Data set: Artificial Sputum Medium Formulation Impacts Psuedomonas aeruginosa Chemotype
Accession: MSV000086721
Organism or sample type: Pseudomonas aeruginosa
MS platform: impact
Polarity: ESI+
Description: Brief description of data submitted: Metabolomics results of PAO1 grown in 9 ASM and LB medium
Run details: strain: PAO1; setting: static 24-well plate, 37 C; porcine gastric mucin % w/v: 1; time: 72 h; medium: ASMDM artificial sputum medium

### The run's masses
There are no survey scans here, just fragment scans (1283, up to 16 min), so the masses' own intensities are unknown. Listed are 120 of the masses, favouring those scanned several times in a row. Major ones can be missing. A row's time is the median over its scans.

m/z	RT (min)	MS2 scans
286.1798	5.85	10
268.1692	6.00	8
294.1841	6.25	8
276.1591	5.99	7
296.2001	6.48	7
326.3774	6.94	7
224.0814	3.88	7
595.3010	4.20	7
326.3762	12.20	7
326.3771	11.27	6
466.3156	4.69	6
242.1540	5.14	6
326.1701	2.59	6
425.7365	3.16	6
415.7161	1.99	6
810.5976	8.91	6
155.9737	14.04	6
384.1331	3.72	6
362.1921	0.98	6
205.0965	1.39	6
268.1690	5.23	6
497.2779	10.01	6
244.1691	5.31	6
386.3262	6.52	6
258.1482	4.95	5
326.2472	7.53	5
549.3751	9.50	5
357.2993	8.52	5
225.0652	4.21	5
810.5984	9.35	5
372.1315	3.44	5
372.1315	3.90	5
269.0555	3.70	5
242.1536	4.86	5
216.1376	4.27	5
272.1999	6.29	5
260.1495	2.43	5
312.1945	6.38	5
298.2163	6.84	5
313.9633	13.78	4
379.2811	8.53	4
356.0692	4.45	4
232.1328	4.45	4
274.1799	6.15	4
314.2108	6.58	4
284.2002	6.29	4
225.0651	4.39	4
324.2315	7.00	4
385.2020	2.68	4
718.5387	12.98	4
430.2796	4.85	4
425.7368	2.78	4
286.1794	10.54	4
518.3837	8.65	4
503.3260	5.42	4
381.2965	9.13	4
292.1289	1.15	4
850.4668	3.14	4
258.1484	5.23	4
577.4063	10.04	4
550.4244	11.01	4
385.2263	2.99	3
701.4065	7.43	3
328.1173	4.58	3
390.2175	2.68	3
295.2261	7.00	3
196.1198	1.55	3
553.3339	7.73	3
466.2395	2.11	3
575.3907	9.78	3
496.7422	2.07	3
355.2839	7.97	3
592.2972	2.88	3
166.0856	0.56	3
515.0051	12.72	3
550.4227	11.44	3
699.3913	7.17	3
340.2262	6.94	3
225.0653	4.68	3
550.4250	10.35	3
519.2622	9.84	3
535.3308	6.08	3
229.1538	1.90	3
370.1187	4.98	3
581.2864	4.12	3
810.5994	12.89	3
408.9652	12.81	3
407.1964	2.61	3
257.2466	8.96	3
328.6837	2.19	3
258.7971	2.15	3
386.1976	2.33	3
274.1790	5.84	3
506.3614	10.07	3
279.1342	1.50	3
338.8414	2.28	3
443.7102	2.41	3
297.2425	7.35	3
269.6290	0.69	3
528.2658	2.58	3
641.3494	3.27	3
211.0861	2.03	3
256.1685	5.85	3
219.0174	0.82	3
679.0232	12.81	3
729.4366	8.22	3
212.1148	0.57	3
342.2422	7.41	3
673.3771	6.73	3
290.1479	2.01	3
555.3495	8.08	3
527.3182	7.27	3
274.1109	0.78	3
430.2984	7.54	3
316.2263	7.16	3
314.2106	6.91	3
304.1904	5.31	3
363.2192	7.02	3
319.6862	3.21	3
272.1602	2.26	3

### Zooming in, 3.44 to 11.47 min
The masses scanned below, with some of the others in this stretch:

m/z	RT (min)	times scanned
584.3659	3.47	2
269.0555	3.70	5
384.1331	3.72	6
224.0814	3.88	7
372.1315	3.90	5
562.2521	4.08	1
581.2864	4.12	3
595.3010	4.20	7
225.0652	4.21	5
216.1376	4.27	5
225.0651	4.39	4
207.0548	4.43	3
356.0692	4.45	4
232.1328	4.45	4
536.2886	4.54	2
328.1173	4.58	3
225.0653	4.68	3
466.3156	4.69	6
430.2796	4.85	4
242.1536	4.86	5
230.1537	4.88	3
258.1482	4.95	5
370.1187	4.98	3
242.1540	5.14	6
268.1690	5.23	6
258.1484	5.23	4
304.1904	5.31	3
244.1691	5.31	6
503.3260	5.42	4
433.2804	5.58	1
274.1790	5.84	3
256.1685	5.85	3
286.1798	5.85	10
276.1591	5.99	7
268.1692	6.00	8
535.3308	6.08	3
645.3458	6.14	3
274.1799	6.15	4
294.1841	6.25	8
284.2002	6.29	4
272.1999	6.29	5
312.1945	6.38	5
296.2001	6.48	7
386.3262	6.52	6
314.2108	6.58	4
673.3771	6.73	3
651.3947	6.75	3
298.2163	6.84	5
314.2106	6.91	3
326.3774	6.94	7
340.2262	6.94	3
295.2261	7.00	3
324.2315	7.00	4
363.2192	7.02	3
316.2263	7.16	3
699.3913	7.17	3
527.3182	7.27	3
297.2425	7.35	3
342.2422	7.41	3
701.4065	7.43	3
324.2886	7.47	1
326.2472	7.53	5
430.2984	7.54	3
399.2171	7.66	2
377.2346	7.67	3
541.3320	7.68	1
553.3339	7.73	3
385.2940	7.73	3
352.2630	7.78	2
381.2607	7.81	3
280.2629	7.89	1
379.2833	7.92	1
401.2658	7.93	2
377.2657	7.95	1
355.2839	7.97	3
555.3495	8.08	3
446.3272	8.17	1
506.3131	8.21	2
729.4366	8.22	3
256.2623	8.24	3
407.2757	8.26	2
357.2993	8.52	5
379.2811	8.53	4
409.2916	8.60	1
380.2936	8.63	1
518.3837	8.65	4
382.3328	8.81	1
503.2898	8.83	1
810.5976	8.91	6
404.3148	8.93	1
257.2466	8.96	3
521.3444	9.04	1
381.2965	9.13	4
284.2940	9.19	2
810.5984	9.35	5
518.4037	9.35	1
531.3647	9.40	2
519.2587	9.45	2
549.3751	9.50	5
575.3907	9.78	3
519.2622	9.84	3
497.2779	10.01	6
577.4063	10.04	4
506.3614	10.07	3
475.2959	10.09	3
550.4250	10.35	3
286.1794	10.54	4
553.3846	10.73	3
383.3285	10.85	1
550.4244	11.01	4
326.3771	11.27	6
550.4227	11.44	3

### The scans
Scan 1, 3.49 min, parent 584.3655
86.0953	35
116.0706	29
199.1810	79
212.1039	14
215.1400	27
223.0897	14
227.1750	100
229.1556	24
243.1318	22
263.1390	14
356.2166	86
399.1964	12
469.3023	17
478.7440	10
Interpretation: Tentative composition C28H50N5O8+.
Ranked candidates for C28H49N5O8 [M+H]+:
  CCC(C)C(NC(=O)C(CC(C)C)NC(=O)C(CC(C)C)NC(=O)C(N)CCC(=O)O)C(=O)N1CCCC1C(=O)O (in silico), p=9%
  CCC(C)C(NC(=O)C(CCC(=O)O)NC(=O)C(CC(C)C)NC(=O)C(N)CC(C)C)C(=O)N1CCCC1C(=O)O (in silico), p=3%
  none of these, p=88%
Annotated peaks:
  469.3023 C23H41N4O6+
  399.1964 C18H29N3O7+•
  356.2166 C17H30N3O5+
  263.1390 C14H19N2O3+
  243.1318 C11H19N2O4+
  229.1556 C14H19N3+•
  227.1750 C12H23N2O2+
  215.1400 C13H17N3+•
  199.1810 C11H23N2O+
  116.0706 C5H10NO2+
  86.0953 C5H12N+

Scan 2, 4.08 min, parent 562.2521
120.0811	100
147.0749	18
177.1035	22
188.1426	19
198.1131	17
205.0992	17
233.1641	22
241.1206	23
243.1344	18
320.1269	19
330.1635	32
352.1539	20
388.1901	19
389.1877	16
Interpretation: By mass alone: 147.0749 C5H11N2O3+, 120.0811 C8H10N+. Often a marker: 120.0811 (phenylalanine immonium); isomers are possible. Formula: undetermined. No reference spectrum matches.

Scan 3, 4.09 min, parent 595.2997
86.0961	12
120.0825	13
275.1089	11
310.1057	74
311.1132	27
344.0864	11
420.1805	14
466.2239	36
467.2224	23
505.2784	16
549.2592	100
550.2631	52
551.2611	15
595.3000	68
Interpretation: Mass differences fit C2H6O to 549.2592. By mass alone: 86.0961 C5H12N+. Formula: undetermined. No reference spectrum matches.

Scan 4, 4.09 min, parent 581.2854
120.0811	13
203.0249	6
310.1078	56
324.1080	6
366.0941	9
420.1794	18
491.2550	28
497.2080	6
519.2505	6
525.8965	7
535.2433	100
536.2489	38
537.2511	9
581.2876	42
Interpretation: Mass differences fit C2H6O to 535.2433. By mass alone: 120.0811 C8H10N+. Formula: undetermined. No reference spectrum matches.

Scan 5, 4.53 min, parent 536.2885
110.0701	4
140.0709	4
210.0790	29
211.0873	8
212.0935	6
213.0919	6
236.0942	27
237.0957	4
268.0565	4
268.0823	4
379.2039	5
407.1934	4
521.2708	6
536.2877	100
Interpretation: By mass alone: 140.0709 C7H10NO2+. Formula: undetermined. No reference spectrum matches.

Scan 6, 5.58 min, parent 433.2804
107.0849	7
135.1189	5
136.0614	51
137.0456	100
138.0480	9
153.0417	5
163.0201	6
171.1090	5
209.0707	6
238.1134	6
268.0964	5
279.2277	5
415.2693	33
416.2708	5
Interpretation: Mass differences fit H2O to 415.2693. By mass alone: 107.0849 C8H11+. Formula: undetermined. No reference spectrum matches.

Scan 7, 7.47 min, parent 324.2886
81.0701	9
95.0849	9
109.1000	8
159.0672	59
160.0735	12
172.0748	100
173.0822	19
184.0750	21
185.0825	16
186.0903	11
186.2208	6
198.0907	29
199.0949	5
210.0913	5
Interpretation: Composition C20H38NO2+; not identified further.

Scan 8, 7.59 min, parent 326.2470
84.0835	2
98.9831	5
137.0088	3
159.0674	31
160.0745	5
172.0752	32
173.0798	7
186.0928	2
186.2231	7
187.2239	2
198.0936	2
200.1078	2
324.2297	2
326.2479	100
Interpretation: Composition C22H32NO+; not identified further. This scan alone may not settle the call.
Ranked candidates for C22H31NO [M+H]+:
  3-[(E)-dodec-1-enyl]-2-methyl-1H-quinolin-4-one, CCCCCCCCCCC=Cc1c(C)[nH]c2ccccc2c1=O, p=15%
  2-[(Z)-dodec-7-enyl]-1-methylquinolin-4-one, CCCCC=CCCCCCCc1cc(=O)c2ccccc2n1C, p=9%
  2-[(E)-tridec-4-enyl]-1H-quinolin-4-one, CCCCCCCCC=CCCCc1cc(=O)c2ccccc2[nH]1, p=8%
  2-[(Z)-dodec-5-enyl]-1-methylquinolin-4-one, CCCCCCC=CCCCCc1cc(=O)c2ccccc2n1C, p=4%
  none of these, p=64%
Annotated peaks:
  326.2479 C22H32NO+ (precursor)
  172.0752 C11H10NO+
  160.0745 C10H10NO+
  159.0674 C10H9NO+•

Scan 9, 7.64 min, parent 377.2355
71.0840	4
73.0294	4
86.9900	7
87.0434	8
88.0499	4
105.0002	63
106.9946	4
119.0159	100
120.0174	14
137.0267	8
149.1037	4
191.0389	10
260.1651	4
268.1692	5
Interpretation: C19H37O5S+; most likely C19H36O5S as [M+H]+. No structure assigned. Class: Carboxylic acids and derivatives.
Annotated peaks:
  137.0267 C4H9O3S+
  119.0159 C4H7O2S+
  105.0002 C3H5O2S+
  87.0434 C4H7O2+
  86.9900 C3H3OS+

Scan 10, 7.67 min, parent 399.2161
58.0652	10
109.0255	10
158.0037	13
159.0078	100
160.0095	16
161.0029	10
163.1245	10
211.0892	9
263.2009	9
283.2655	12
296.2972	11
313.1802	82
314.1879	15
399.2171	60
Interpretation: Appears at about the same time as scan 9, and the two masses fit one molecule, C19H36O5S, as [M+H]+ there and [M+Na]+ here. That would make the ion C19H36NaO5S+.
Annotated peaks:
  399.2171 C19H36NaO5S+ (precursor)
  158.0037 C6H6O3S+•
  109.0255 C4H6NaO2+

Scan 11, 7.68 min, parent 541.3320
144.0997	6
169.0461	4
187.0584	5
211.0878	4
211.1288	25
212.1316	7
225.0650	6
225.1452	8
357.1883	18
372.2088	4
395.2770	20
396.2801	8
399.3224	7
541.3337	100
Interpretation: Tentative composition C27H50NaO9+.
Ranked candidates for C27H50O9 [M+Na]+:
  CCCCCCCC(COC1OC(C)C(O)C(O)C1O)CC(=O)OC(CCCCCCC)CC(=O)O, p=15%
  CCCCCCCC(CC(=O)OC(CCCCCCC)CC(=O)O)OCC1OC(C)C(O)C(O)C1O, p=5%
  none of these, p=80%
Annotated peaks:
  541.3337 C27H50NaO9+ (precursor)
  399.3224 C25H44NaO2+
  225.1452 C11H22NaO3+
  211.1288 C10H20NaO3+
  187.0584 C8H11O5+
  169.0461 C6H10NaO4+

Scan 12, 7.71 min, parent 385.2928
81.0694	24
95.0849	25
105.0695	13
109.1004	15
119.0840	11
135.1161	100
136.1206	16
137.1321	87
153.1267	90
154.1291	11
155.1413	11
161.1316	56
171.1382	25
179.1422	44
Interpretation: Tentative composition C22H41O5+.
Annotated peaks:
  179.1422 C12H19O+
  171.1382 C10H19O2+
  161.1316 C12H17+
  155.1413 C10H19O+
  153.1267 C10H17O+
  137.1321 C10H17+
  135.1161 C10H15+
  119.0840 C9H11+
  109.1004 C8H13+
  105.0695 C8H9+
  95.0849 C7H11+
  81.0694 C6H9+

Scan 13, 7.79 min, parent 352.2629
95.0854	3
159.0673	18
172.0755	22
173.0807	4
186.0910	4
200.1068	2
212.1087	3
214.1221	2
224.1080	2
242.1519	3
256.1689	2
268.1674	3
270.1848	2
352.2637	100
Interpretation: Tentatively 2-pentadeca-6,9-dienyl-1H-quinolin-4-one, CCCCCC=CCC=CCCCCCc1cc(=O)c2ccccc2[nH]1 or a related isomer (C24H33NO, [M+H]+). Class: Quinolines and derivatives.
Annotated peaks:
  352.2637 C24H34NO+ (precursor)
  270.1848 C18H24NO+ (loss of C6H10)
  268.1674 C18H22NO+ (loss of C6H12)
  256.1689 C17H22NO+ (loss of C7H12)
  242.1519 C16H20NO+
  214.1221 C14H16NO+
  200.1068 C13H14NO+
  186.0910 C12H12NO+
  172.0755 C11H10NO+
  159.0673 C10H9NO+•
  95.0854 C7H11+

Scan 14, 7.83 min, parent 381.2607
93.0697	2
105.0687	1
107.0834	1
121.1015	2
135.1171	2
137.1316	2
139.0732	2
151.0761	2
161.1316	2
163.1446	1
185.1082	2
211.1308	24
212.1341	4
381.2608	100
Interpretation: Tentative composition C20H38NaO5+. This scan alone may not settle the call.
Annotated peaks:
  381.2608 C20H38NaO5+ (precursor)
  161.1316 C12H17+
  139.0732 C6H12NaO2+
  137.1316 C10H17+
  135.1171 C10H15+
  121.1015 C9H13+
  105.0687 C8H9+
  93.0697 C7H9+

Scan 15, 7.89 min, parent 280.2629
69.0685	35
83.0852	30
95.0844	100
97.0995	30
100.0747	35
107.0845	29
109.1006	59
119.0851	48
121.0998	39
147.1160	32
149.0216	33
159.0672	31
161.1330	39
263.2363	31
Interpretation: Probably FA 18:2 amide, C18H33NO, as [M+H]+.
Annotated peaks:
  263.2363 C18H31O+ (loss of NH3)
  147.1160 C11H15+
  121.0998 C9H13+
  119.0851 C9H11+
  109.1006 C8H13+
  107.0845 C8H11+
  100.0747 C5H10NO+
  95.0844 C7H11+
  83.0852 C6H11+
  69.0685 C5H9+

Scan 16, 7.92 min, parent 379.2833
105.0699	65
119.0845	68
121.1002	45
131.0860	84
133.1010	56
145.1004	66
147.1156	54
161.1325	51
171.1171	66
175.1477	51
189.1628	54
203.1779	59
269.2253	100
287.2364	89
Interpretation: C23H39O4+; most likely C23H38O4 as [M+H]+. No structure assigned.
Annotated peaks:
  287.2364 C20H31O+ (loss of C3H8O3)
  269.2253 C20H29+
  203.1779 C15H23+
  189.1628 C14H21+
  175.1477 C13H19+
  171.1171 C13H15+
  161.1325 C12H17+
  147.1156 C11H15+
  145.1004 C11H13+
  133.1010 C10H13+
  131.0860 C10H11+
  121.1002 C9H13+
  119.0845 C9H11+
  105.0699 C8H9+

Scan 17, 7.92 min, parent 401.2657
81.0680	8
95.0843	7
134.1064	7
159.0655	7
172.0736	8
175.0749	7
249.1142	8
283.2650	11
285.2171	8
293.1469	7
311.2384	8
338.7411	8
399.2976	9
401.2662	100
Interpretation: Comes out with scan 16, and the two masses fit one molecule, C23H38O4, as [M+H]+ there and [M+Na]+ here. The ion is then C23H38NaO4+.

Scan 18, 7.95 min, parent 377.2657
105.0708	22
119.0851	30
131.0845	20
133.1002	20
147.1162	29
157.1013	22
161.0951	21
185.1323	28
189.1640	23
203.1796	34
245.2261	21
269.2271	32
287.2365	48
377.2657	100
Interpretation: Probably MG 18:2, C21H38O4, as [M+Na]+. Another ion of the same compound would help confirm this.
Annotated peaks:
  377.2657 C21H38NaO4+ (precursor)
  287.2365 C20H31O+
  269.2271 C20H29+
  245.2261 C18H29+
  203.1796 C15H23+
  189.1640 C14H21+
  185.1323 C14H17+
  161.0951 C11H13O+
  157.1013 C12H13+
  147.1162 C11H15+
  133.1002 C10H13+
  131.0845 C10H11+
  119.0851 C9H11+

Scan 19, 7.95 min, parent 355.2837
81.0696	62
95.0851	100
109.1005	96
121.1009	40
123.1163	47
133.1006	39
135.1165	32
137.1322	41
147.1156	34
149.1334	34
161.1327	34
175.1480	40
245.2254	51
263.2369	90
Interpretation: Elutes with scan 18, and the two masses fit one molecule, C21H38O4, as [M+Na]+ there and [M+H]+ here. So this ion is probably C21H39O4+.
Annotated peaks:
  263.2369 C18H31O+ (loss of C3H8O3)
  245.2254 C18H29+
  175.1480 C13H19+
  161.1327 C12H17+
  147.1156 C11H15+
  137.1322 C10H17+
  135.1165 C10H15+
  133.1006 C10H13+
  123.1163 C9H15+
  121.1009 C9H13+
  109.1005 C8H13+
  95.0851 C7H11+
  81.0696 C6H9+

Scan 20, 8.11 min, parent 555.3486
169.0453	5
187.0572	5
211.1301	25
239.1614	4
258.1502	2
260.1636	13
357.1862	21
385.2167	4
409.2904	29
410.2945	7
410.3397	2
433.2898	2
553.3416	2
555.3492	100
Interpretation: Tentatively CCCCCCCCCC(CC(=O)O)OC(=O)CC(CCCCCCC)OC1OC(C)C(O)C(O)C1O or a related isomer (C28H52O9, [M+Na]+). Class: Fatty Acyls.
Ranked candidates for C28H52O9 [M+Na]+:
  CCCCCCCCCC(CC(=O)O)OC(=O)CC(CCCCCCC)OC1OC(C)C(O)C(O)C1O, p=40%
  CCCCCCCCCC(CC(=O)OC(CCCCCCC)CC(=O)O)OC1OC(C)C(O)C(O)C1O, p=15%
  none of these, p=45%
Annotated peaks:
  555.3492 C28H52NaO9+ (precursor)
  409.2904 C22H42NaO5+
  385.2167 C18H34NaO7+
  357.1862 C16H30NaO7+
  211.1301 C10H20NaO3+
  187.0572 C6H12NaO5+
  169.0453 C6H10NaO4+

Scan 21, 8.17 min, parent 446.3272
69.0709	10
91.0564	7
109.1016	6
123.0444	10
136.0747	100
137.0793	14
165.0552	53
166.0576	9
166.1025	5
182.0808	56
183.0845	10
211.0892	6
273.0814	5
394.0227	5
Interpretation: By mass alone: 123.0444 C7H7O2+, 109.1016 C8H13+. Formula: undetermined. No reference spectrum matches.

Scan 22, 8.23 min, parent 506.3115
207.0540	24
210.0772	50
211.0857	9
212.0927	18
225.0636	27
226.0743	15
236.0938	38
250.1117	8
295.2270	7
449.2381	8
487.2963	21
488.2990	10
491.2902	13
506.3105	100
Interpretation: Tentative formulas, best first: C25H48NO7S+ 0.18. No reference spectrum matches.

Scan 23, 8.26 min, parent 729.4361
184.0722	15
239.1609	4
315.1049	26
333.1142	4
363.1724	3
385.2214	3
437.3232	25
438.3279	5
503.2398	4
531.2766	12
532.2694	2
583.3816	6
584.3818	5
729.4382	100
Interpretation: Mass differences fit C6H10O4 to 583.3816. Formula: undetermined. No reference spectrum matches.

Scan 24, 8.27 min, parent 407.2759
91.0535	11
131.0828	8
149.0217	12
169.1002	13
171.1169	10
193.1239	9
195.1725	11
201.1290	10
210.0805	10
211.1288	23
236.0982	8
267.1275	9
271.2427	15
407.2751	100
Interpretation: Tentative composition C24H39O5+. This scan alone may not settle the call.

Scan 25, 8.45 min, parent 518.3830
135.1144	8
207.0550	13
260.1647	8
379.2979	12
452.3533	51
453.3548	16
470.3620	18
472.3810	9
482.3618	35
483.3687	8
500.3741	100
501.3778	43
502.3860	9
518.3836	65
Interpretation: Mass differences fit H2O to 500.3741, 2 H2O to 482.3618. Formula: undetermined. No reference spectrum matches.

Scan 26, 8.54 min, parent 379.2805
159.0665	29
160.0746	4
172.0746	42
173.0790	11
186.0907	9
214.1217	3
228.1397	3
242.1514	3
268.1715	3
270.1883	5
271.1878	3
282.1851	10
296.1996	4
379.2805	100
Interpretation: Composition C21H40NaO4+; not identified further. Another ion of the same compound would help confirm this.

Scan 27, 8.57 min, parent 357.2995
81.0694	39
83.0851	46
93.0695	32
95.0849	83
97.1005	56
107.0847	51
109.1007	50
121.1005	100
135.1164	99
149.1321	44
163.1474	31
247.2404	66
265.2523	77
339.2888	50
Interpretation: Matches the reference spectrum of MG 18:1: C21H40O4, ion [M+H]+. The chain is known only by its carbons and double bonds.
Annotated peaks:
  339.2888 C21H39O3+ (loss of H2O)
  265.2523 C18H33O+ (loss of C3H8O3)
  247.2404 C18H31+
  163.1474 C12H19+
  149.1321 C11H17+
  135.1164 C10H15+
  121.1005 C9H13+
  109.1007 C8H13+
  107.0847 C8H11+
  97.1005 C7H13+
  95.0849 C7H11+
  93.0695 C7H9+
  83.0851 C6H11+
  81.0694 C6H9+

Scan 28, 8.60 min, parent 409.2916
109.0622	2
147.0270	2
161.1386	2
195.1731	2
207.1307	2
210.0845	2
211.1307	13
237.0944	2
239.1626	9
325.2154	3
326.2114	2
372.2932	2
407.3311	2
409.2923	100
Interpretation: Tentative composition C22H42NaO5+. This scan alone may not settle the call.
Annotated peaks:
  409.2923 C22H42NaO5+ (precursor)
  239.1626 C14H23O3+
  195.1731 C13H23O+
  147.0270 C5H7O5+
  109.0622 C5H10NaO+

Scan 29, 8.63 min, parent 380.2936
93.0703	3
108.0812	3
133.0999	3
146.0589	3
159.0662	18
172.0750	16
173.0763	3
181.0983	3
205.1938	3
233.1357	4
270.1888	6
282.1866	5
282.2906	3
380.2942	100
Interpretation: Tentative composition C26H38NO+.

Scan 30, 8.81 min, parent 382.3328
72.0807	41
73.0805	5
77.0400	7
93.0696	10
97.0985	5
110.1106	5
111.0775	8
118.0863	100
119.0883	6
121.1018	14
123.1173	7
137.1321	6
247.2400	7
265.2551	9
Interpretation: C23H44NO3+; most likely C23H43NO3 as [M+H]+. No structure assigned. Class: Carboxylic acids and derivatives.
Annotated peaks:
  247.2400 C18H31+
  137.1321 C10H17+
  123.1173 C9H15+
  121.1018 C9H13+
  118.0863 C5H12NO2+
  93.0696 C7H9+
  72.0807 C4H10N+

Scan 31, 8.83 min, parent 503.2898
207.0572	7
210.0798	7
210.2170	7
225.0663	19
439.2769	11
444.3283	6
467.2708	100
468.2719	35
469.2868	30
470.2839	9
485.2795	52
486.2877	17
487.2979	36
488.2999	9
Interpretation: Mass differences fit H2O to 485.2795, 2 H2O to 467.2708. Formula: undetermined. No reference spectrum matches.

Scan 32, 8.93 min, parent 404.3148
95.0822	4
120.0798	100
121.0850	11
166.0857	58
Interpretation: Likely Phe-C16:0, CCCCCCCCCCCCCCCC(=O)NC(Cc1ccccc1)C(=O)O or a close isomer (C25H41NO3, [M+H]+). Class: Carboxylic acids and derivatives.
Annotated peaks:
  166.0857 C9H12NO2+
  120.0798 C8H10N+

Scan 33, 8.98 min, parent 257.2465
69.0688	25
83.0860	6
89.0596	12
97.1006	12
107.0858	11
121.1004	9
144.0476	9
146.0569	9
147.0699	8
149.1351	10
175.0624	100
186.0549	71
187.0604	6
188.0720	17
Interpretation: Tentative composition C16H33O2+. This scan alone may not settle the call. Some main peaks are unassigned, so the spectrum may be mixed.

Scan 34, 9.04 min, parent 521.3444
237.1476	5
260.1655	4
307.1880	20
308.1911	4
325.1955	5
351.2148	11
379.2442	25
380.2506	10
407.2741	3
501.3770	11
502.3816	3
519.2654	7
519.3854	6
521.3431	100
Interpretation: Formula: undetermined. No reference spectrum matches.

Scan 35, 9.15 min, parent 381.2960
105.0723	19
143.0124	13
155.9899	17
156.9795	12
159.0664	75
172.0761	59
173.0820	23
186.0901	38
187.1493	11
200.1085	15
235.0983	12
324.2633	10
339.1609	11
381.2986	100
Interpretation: Composition C21H42NaO4+; not identified further. Another ion of the same compound would help confirm this.

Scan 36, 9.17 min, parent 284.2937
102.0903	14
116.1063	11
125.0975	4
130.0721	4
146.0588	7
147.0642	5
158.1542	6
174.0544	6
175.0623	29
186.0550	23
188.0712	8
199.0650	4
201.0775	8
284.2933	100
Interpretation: Tentative composition C18H38NO+.

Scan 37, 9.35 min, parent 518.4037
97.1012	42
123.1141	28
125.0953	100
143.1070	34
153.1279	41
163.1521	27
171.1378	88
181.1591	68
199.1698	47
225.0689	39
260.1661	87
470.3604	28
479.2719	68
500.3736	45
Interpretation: Tentative composition C28H56NO7+.

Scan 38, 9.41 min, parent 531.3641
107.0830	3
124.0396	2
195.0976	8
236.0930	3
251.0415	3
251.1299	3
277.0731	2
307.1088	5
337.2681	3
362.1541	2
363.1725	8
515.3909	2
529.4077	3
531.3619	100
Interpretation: Tentative composition C30H52NaO6+. This scan alone may not settle the call.

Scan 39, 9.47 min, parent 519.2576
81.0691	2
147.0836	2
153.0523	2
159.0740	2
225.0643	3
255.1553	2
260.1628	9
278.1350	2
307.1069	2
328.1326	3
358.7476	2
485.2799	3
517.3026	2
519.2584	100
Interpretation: By mass alone: 81.0691 C6H9+. Formula: undetermined. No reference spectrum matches.

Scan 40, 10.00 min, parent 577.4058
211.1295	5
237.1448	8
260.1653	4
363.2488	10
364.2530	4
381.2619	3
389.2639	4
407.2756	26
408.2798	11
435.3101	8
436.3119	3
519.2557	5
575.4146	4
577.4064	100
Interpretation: Formula: undetermined. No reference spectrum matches.

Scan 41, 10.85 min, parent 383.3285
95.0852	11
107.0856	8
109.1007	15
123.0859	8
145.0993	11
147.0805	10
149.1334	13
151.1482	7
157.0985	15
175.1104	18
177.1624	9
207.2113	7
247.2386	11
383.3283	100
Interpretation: Composition C27H43O+; not identified further.

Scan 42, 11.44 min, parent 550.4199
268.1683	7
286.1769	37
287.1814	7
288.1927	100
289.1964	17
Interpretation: Tentative formulas, best first: C31H56N3O5+ 0.12. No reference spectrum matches.

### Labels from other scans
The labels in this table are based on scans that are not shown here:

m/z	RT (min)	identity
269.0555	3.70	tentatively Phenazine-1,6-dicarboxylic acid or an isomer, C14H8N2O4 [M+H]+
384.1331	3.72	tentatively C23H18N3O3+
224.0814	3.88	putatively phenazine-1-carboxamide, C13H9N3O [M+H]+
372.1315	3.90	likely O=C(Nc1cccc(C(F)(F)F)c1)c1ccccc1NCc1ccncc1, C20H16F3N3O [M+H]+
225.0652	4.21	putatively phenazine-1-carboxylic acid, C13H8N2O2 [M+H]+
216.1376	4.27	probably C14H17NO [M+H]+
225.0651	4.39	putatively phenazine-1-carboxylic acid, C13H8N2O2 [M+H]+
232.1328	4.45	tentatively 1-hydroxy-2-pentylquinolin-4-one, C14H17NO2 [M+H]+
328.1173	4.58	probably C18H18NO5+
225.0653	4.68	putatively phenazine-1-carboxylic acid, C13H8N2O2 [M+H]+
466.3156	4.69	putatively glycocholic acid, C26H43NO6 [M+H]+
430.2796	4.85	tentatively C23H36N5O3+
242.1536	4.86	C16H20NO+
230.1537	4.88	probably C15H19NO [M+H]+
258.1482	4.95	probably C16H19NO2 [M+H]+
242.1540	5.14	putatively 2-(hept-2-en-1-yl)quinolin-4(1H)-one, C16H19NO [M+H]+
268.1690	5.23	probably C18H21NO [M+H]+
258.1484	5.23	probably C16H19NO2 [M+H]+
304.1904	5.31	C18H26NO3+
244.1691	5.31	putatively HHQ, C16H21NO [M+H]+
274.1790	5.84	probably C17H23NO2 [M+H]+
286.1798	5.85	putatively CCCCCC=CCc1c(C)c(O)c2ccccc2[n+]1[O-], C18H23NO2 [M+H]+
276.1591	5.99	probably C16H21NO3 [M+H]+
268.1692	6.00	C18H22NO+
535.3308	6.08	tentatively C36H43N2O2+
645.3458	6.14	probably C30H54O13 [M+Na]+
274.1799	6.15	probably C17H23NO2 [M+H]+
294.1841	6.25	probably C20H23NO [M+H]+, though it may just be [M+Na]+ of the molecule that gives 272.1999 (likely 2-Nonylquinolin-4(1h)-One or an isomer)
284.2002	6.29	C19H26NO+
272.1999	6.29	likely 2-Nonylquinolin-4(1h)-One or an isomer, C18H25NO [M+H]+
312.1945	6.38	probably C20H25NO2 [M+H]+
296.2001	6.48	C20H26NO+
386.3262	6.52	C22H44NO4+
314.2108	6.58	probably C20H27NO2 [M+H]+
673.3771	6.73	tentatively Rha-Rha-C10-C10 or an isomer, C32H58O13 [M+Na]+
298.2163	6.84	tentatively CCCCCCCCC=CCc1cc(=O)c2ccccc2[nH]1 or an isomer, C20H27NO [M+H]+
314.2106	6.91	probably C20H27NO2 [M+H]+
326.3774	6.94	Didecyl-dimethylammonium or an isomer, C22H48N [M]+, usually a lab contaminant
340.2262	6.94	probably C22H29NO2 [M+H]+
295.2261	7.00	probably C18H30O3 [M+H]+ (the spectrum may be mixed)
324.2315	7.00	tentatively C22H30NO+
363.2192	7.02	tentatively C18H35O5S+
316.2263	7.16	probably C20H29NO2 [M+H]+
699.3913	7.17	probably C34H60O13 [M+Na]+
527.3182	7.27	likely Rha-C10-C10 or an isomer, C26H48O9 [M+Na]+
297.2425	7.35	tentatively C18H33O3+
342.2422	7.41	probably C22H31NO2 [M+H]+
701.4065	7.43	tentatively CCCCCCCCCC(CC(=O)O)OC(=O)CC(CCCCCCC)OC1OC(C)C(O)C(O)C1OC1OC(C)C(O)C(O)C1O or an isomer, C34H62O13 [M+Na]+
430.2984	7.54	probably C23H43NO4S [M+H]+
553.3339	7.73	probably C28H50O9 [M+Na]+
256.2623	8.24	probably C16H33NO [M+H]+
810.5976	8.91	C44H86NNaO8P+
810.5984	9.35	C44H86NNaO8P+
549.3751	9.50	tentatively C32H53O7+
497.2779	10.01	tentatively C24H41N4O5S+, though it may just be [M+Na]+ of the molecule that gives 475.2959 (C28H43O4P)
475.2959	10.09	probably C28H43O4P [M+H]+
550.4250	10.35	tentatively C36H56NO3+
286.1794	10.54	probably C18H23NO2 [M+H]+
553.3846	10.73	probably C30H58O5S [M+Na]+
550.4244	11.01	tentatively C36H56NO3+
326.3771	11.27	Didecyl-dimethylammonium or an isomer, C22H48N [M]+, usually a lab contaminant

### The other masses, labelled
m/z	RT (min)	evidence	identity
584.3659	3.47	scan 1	tentatively C28H50N5O8+
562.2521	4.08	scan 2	not assigned
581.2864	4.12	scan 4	not assigned
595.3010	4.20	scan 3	not assigned
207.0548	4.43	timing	probably [M+H-H2O]+ of the molecule that gives 225.0651 (putatively phenazine-1-carboxylic acid)
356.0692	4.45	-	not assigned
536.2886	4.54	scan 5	not assigned
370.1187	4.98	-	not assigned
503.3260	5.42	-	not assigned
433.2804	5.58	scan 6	not assigned
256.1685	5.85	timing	probably [M+H-H2O]+ of the molecule that gives 274.1790 (C17H23NO2)
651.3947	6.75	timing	probably [M+H]+ of the molecule that gives 673.3771 (tentatively Rha-Rha-C10-C10 or an isomer)
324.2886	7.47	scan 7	probably C20H38NO2+
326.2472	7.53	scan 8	probably C22H32NO+
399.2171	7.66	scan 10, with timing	probably [M+Na]+ of the molecule that gives 377.2346 (C19H36O5S)
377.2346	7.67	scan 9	probably C19H36O5S [M+H]+
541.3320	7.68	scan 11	tentatively C27H50NaO9+
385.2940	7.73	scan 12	tentatively C22H41O5+
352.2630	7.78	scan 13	tentatively 2-pentadeca-6,9-dienyl-1H-quinolin-4-one or an isomer, C24H33NO [M+H]+
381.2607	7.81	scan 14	tentatively C20H38NaO5+
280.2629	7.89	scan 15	likely FA 18:2 amide, C18H33NO [M+H]+
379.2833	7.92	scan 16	probably C23H38O4 [M+H]+
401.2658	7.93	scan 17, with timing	probably [M+Na]+ of the molecule that gives 379.2833 (C23H38O4)
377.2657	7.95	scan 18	likely MG 18:2, C21H38O4 [M+Na]+
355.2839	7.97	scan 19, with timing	probably [M+H]+ of the molecule that gives 377.2657 (likely MG 18:2)
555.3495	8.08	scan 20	tentatively CCCCCCCCCC(CC(=O)O)OC(=O)CC(CCCCCCC)OC1OC(C)C(O)C(O)C1O or an isomer, C28H52O9 [M+Na]+
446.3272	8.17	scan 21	not assigned
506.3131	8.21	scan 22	not assigned
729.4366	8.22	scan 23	not assigned
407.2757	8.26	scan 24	tentatively C24H39O5+
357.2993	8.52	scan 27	putatively MG 18:1, C21H40O4 [M+H]+
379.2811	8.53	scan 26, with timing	probably [M+Na]+ of the molecule that gives 357.2993 (putatively MG 18:1)
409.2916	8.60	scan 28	tentatively C22H42NaO5+
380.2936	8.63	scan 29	tentatively C26H38NO+
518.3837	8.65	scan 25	not assigned
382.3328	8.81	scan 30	probably C23H43NO3 [M+H]+
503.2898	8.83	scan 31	not assigned
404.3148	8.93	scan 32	likely Phe-C16:0 or an isomer, C25H41NO3 [M+H]+
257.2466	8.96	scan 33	tentatively C16H33O2+ (the spectrum may be mixed)
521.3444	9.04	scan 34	not assigned
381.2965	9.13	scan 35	probably C21H42NaO4+
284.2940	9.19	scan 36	tentatively C18H38NO+
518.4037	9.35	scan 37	tentatively C28H56NO7+
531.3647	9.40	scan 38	tentatively C30H52NaO6+
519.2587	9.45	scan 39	not assigned
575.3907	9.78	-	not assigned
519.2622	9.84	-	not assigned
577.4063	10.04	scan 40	not assigned
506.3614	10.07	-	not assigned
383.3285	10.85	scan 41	probably C27H43O+
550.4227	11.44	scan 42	not assigned

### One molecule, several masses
- At 4.39 min, 2 masses probably come from one molecule, putatively phenazine-1-carboxylic acid (C13H8N2O2): 225.0651 [M+H]+ and 207.0548 [M+H-H2O]+.
- At 5.84 min, 2 masses probably come from one molecule, C17H23NO2: 274.1790 [M+H]+ and 256.1685 [M+H-H2O]+.
- At 6.73 min, 2 masses probably come from one molecule, tentatively Rha-Rha-C10-C10 or an isomer (C32H58O13): 673.3771 [M+Na]+ and 651.3947 [M+H]+.
- At 7.67 min, 2 masses probably come from one molecule, C19H36O5S: 377.2346 [M+H]+ and 399.2171 [M+Na]+.
- At 7.92 min, 2 masses probably come from one molecule, C23H38O4: 379.2833 [M+H]+ and 401.2658 [M+Na]+.
- At 7.95 min, 2 masses probably come from one molecule, likely MG 18:2 (C21H38O4): 377.2657 [M+Na]+ and 355.2839 [M+H]+.
- At 8.52 min, 2 masses probably come from one molecule, putatively MG 18:1 (C21H40O4): 357.2993 [M+H]+ and 379.2811 [M+Na]+.